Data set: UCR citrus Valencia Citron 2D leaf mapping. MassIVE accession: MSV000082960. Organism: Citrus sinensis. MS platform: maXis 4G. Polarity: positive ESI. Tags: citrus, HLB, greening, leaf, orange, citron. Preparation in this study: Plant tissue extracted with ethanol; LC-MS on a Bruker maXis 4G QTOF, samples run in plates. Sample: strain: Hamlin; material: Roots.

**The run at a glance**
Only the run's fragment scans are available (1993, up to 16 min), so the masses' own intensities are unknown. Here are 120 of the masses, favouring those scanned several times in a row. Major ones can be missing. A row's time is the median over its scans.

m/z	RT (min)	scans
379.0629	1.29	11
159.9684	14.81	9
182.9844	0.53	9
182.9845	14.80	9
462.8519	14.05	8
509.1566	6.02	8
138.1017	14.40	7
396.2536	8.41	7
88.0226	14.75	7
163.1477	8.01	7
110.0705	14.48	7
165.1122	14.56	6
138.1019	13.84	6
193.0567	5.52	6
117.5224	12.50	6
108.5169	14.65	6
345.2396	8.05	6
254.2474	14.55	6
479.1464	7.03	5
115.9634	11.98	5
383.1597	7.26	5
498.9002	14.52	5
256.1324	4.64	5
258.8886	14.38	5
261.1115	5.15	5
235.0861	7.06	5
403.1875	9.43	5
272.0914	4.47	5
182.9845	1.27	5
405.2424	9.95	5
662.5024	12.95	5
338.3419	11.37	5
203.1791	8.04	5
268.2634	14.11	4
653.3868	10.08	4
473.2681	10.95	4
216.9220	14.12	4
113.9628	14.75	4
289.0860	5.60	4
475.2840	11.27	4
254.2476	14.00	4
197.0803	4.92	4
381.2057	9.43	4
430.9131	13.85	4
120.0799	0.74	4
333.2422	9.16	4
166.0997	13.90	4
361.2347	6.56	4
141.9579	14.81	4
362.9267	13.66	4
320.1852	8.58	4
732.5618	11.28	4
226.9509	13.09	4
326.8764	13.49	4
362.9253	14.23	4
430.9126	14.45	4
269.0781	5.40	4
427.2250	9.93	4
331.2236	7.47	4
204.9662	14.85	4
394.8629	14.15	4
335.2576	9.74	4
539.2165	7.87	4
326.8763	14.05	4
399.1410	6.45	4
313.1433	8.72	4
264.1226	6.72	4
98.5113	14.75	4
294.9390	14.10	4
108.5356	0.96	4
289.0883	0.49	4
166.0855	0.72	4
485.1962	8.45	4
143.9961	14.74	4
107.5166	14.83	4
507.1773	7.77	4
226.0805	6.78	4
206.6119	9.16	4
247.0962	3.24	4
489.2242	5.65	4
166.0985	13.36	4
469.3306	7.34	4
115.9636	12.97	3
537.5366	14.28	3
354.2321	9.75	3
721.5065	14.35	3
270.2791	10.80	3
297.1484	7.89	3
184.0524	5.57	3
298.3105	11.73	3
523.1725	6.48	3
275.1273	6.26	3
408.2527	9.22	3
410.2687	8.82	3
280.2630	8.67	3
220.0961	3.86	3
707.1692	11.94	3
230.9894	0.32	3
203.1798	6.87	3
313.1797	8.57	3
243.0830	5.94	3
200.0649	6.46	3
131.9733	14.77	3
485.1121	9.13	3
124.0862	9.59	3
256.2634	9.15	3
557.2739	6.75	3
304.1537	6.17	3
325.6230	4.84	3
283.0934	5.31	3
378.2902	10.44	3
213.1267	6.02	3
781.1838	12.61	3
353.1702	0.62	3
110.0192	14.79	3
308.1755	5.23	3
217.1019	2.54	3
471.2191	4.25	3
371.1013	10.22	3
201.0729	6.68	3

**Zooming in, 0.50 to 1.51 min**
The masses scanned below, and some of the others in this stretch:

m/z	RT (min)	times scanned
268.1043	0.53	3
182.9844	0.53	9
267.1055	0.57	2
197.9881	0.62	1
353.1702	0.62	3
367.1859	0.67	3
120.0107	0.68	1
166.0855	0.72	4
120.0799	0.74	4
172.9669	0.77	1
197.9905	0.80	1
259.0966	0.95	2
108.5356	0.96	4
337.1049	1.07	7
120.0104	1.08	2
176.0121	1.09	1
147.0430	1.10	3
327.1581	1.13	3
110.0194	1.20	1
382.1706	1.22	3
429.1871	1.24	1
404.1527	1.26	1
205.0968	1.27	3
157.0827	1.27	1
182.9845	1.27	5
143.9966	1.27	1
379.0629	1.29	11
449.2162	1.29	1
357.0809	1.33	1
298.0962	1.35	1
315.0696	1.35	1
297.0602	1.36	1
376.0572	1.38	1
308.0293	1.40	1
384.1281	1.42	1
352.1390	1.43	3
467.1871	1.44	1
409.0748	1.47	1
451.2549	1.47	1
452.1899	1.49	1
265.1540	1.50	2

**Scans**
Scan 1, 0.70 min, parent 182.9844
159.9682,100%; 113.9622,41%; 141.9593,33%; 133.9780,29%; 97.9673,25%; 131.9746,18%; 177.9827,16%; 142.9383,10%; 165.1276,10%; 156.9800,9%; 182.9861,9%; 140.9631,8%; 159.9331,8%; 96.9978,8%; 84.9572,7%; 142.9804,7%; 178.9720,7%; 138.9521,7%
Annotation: Reads as inorganic or metal-containing ion. Confidence 0.80.

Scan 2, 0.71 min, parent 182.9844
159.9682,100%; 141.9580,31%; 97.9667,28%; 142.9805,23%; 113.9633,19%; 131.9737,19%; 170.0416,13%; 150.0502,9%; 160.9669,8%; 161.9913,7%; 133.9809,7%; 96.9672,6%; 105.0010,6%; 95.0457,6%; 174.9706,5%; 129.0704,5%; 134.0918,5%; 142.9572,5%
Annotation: Reads as inorganic or metal-containing ion. Confidence 0.80.

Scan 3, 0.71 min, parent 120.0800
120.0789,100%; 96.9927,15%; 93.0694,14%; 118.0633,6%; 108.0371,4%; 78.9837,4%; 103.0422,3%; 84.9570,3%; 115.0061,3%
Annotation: Ion formula probably C8H10N+.

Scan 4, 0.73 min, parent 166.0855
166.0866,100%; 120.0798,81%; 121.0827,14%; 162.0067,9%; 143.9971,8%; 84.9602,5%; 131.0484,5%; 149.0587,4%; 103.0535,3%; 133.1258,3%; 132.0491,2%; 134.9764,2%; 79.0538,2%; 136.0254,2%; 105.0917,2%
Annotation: C9H11NO2, seen as [M+H]+; assigned to Phenylalanine, NC(Cc1ccccc1)C(=O)O. A better scan would help confirm this. Confidence 0.91.
Chance of each structure for C9H11NO2 [M+H]+:
  Phenylalanine, NC(Cc1ccccc1)C(=O)O 91%
  other 9%

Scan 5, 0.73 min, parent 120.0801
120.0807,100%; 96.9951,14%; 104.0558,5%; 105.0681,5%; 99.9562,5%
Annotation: The ion is C8H10N+. A better scan would help confirm this.

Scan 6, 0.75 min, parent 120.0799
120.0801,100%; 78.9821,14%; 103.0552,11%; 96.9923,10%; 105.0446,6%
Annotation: Ion formula probably C8H10N+.

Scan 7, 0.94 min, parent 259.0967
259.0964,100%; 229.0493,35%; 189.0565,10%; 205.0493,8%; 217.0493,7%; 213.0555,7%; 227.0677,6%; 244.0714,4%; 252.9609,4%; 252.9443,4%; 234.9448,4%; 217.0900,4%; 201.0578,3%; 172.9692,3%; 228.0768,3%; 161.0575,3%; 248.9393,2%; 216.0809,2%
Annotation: Ion C15H15O4+, likely [M+H]+ of C15H14O4; structure open. Confidence 0.84. Class: Coumarins and derivatives.
Chance of each structure for C15H14O4 [M+H]+:
  Xanthoxyletin, COc1c2c(cc3oc(=O)ccc13)OC(C)(C)C=C2 21%
  4-methoxy-8,8-dimethylpyrano[2,3-f]chromen-2-one, COc1cc(=O)oc2c3c(ccc12)OC(C)(C)C=C3 7%
  5-Methoxyseselin, COc1cc2c(c3oc(=O)ccc13)C=CC(C)(C)O2 7%
  Alloxanthoxyletin, COc1cc2oc(=O)ccc2c2c1C=CC(C)(C)O2 4%
  other 61%

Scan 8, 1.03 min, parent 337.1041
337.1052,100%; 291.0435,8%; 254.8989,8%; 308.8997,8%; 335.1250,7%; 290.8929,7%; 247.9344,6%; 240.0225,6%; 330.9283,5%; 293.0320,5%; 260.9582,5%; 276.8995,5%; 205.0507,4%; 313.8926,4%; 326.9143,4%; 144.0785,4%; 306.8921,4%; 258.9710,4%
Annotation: Ion formula probably C18H18NaO5+. This ion alone may not settle the call.

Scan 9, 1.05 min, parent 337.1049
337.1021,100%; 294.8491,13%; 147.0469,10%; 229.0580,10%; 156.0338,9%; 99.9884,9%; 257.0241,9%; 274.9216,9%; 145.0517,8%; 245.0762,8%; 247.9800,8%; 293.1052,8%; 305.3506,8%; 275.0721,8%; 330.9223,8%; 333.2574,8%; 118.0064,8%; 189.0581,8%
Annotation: Ion formula probably C18H18NaO5+. This ion alone may not settle the call.

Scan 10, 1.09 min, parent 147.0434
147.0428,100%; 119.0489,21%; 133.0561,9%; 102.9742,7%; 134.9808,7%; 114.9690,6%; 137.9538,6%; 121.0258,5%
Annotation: Ion formula probably C9H7O2+.

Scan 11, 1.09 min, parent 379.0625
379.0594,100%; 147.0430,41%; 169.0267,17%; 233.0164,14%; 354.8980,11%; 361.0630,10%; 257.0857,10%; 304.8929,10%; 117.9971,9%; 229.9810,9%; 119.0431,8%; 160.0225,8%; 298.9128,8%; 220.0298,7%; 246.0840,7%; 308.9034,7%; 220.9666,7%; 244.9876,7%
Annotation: Ion formula probably C15H16NaO10+. A better scan would help confirm this.

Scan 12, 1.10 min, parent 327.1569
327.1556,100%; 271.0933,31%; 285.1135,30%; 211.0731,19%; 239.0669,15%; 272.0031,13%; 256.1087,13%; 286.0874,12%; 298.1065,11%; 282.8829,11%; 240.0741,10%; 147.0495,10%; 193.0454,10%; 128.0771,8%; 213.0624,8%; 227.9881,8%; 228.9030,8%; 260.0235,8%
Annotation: The ion is C20H23O4+. A better scan would help confirm this.

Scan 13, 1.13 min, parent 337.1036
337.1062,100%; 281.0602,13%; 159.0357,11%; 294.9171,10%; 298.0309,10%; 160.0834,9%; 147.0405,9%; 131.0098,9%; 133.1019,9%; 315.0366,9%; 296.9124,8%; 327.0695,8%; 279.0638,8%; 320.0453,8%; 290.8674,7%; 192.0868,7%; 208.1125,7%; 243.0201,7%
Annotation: Ion formula probably C18H18NaO5+. This ion alone may not settle the call.

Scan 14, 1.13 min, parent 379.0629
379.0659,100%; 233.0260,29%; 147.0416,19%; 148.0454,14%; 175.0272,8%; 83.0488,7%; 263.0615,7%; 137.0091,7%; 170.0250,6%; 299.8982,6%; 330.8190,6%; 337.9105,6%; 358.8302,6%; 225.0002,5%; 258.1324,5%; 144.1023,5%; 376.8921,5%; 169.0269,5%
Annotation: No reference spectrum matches. No formula scored well. By mass alone: 144.1023 C7H14NO2+.

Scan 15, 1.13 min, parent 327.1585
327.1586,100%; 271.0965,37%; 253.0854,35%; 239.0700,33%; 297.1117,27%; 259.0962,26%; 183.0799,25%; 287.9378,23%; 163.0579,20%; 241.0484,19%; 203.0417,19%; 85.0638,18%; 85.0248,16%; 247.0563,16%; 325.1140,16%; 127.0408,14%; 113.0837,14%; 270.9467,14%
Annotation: The ion is C20H23O4+.

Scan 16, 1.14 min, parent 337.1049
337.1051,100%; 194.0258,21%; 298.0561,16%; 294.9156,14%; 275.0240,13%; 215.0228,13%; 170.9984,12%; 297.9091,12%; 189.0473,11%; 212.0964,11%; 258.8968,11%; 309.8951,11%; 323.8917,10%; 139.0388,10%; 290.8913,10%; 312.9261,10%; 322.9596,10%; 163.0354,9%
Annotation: The ion is C18H18NaO5+. This ion alone may not settle the call.

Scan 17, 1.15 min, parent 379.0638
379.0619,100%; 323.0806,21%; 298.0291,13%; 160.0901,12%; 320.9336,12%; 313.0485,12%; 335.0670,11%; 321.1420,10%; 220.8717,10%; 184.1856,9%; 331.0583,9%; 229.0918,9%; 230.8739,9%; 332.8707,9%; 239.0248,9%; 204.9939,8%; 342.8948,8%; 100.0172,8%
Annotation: Ion formula probably C15H16NaO10+. A better scan would help confirm this.

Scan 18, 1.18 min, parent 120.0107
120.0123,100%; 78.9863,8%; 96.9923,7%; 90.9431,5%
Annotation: Ion formula probably C3H6NO2S+. A better scan would help confirm this.

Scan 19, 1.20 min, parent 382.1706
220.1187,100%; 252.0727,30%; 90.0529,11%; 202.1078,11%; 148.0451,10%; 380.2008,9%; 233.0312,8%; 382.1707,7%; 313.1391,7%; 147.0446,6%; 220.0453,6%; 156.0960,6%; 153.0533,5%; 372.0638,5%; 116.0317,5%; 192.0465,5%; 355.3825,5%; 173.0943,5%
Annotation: Tentatively CC(C)(COC1OC(CO)C(O)C(O)C1O)C(O)C(=O)NCCC(=O)O or a related isomer (C15H27NO10, [M+H]+). Confidence 0.52. Class: Fatty Acyls. A better scan would help confirm this.
Chance of each structure for C15H27NO10 [M+H]+:
  CC(C)(COC1OC(CO)C(O)C(O)C1O)C(O)C(=O)NCCC(=O)O 21%
  other 79%

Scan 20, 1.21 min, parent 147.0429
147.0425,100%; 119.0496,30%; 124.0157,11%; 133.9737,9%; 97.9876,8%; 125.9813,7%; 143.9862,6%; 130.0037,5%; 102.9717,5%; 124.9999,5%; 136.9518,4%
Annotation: Ion formula probably C9H7O2+. A better scan would help confirm this.

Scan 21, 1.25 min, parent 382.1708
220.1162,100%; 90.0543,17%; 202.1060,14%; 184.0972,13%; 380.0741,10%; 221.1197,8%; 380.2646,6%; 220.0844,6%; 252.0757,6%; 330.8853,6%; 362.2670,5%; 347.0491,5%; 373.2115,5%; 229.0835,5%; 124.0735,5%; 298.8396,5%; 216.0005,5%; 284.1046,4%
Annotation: Peaks explained: 220.1162 C9H18NO5+, 202.1060 C9H16NO4+, 90.0543 C3H8NO2+. Ion formula probably C15H28NO10+. Confidence 0.63.

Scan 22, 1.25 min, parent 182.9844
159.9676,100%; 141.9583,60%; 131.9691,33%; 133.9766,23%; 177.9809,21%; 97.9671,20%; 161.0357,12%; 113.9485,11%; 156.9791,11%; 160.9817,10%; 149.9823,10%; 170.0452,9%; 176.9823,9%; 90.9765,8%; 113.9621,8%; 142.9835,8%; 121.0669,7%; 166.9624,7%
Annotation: Reads as inorganic or metal-containing ion. Confidence 0.80.

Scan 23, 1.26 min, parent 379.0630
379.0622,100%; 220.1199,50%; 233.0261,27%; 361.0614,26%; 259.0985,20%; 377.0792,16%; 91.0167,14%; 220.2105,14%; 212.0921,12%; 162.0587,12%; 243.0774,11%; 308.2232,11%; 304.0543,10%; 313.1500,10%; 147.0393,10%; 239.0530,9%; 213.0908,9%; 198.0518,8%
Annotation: Ion formula probably C15H16NaO10+. A better scan would help confirm this. Some main peaks are unassigned, so the spectrum may be mixed.

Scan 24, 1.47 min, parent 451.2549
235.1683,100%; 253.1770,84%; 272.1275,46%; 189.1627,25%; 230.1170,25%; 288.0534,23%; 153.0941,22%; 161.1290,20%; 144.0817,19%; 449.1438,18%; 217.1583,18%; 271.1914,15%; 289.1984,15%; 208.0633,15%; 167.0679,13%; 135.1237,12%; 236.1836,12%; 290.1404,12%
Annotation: Ion formula probably C21H39O10+. A better scan would help confirm this. Confidence 0.72.

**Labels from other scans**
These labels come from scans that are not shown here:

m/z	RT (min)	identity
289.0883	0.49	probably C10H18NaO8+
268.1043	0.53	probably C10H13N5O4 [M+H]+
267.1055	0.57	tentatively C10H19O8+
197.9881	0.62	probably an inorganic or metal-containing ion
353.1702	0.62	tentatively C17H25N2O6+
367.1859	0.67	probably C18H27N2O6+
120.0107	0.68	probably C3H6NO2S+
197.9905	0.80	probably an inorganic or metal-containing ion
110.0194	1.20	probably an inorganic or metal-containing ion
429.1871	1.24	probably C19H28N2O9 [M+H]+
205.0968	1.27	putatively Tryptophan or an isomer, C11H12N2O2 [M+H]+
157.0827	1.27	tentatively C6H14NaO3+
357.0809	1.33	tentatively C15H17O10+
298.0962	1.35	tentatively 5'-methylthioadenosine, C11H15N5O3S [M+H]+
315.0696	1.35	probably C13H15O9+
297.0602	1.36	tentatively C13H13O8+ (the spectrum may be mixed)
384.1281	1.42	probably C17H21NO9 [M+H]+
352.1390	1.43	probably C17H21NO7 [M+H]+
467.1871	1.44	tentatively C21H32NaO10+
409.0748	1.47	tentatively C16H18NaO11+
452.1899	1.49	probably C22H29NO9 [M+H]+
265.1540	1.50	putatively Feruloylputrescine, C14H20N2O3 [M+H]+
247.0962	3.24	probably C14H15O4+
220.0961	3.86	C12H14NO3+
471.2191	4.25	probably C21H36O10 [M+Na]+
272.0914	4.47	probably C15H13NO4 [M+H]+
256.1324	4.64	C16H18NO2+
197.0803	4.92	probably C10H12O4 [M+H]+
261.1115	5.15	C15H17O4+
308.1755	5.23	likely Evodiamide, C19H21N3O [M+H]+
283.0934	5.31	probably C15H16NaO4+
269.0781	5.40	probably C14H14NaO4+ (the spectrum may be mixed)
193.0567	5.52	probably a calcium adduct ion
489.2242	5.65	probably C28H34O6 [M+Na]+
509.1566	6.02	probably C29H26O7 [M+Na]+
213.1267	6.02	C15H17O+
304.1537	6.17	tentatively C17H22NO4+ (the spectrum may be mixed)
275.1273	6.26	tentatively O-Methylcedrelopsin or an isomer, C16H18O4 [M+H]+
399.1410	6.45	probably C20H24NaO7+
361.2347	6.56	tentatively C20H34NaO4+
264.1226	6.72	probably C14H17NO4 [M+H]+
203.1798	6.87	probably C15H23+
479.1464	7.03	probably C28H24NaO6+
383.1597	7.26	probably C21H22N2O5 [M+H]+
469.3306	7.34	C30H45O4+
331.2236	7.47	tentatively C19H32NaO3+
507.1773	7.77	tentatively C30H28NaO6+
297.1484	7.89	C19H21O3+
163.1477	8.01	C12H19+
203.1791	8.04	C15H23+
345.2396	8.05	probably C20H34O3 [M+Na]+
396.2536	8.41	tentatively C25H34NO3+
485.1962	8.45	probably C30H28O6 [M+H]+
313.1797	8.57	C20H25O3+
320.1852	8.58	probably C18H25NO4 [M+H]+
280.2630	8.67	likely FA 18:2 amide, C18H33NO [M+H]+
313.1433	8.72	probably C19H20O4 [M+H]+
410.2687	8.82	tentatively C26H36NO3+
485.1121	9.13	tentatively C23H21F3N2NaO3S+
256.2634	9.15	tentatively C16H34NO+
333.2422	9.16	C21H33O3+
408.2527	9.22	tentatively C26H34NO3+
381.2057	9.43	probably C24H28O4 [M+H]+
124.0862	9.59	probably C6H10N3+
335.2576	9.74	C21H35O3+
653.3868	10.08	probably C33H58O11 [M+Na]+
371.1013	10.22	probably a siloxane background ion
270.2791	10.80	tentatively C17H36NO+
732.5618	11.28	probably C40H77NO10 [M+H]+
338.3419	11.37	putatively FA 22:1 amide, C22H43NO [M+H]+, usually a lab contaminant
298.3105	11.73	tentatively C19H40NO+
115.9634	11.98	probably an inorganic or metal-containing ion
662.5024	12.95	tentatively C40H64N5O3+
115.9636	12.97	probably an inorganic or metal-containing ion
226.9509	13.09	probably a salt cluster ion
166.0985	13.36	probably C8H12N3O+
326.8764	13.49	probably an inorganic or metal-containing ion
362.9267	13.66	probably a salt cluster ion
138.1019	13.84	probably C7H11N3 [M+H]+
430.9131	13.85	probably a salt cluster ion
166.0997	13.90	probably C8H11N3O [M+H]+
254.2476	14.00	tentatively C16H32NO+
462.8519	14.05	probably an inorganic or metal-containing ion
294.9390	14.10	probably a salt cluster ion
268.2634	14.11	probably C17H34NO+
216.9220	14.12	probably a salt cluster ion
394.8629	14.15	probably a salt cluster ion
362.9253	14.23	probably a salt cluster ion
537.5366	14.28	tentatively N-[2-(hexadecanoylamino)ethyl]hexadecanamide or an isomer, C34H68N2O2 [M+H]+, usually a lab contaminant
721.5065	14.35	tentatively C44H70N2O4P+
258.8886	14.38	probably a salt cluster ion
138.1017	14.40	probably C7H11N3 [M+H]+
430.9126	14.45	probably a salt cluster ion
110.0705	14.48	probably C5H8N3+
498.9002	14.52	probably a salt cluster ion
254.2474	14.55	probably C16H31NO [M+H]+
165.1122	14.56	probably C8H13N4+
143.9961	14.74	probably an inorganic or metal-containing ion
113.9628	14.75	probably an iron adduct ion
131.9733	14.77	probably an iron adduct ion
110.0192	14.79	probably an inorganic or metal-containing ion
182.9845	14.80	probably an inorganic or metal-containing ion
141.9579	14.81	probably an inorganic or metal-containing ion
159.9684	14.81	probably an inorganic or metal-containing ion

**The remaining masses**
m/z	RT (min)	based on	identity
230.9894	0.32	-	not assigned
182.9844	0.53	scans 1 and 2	probably an inorganic or metal-containing ion
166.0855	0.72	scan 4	likely Phenylalanine, C9H11NO2 [M+H]+
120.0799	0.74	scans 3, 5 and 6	tentatively C8H10N+
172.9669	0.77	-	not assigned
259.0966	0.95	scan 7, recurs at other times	probably C15H14O4 [M+H]+ (perhaps background, or a peak's tail)
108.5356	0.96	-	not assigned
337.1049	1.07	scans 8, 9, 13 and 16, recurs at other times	tentatively C18H18NaO5+ (perhaps background, or a peak's tail)
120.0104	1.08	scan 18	tentatively C3H6NO2S+
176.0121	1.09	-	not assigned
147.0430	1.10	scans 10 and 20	tentatively C9H7O2+
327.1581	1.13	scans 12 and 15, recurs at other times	probably C20H23O4+ (perhaps background, or a peak's tail)
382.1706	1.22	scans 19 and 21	tentatively CC(C)(COC1OC(CO)C(O)C(O)C1O)C(O)C(=O)NCCC(=O)O or an isomer, C15H27NO10 [M+H]+
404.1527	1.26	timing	probably [M+Na]+ of the molecule that gives 382.1706 (C15H27NO10)
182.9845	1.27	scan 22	probably an inorganic or metal-containing ion
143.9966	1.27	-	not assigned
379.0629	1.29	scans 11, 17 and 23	tentatively C15H16NaO10+
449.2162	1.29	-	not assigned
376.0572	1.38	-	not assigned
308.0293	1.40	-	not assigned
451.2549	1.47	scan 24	tentatively C21H39O10+
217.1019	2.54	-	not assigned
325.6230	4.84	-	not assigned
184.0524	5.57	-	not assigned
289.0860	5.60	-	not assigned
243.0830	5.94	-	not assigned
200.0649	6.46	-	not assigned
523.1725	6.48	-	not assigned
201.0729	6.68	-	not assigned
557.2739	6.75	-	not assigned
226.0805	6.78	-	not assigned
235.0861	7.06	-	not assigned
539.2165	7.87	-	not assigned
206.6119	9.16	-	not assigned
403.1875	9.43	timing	probably [M+Na]+ of the molecule that gives 381.2057 (C24H28O4)
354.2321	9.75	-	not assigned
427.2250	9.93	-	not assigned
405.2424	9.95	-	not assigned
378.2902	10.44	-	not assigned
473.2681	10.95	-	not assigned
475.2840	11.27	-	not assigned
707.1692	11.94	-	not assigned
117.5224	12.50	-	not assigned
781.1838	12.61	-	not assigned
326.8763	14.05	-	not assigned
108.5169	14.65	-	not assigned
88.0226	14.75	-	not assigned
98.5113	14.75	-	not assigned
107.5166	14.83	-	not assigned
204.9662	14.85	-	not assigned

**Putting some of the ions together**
- At 1.22 min, 2 masses probably come from one molecule, tentatively CC(C)(COC1OC(CO)C(O)C(O)C1O)C(O)C(=O)NCCC(=O)O or an isomer (C15H27NO10): 382.1706 [M+H]+ and 404.1527 [M+Na]+.
- At 9.43 min, 2 masses probably come from one molecule, C24H28O4: 381.2057 [M+H]+ and 403.1875 [M+Na]+.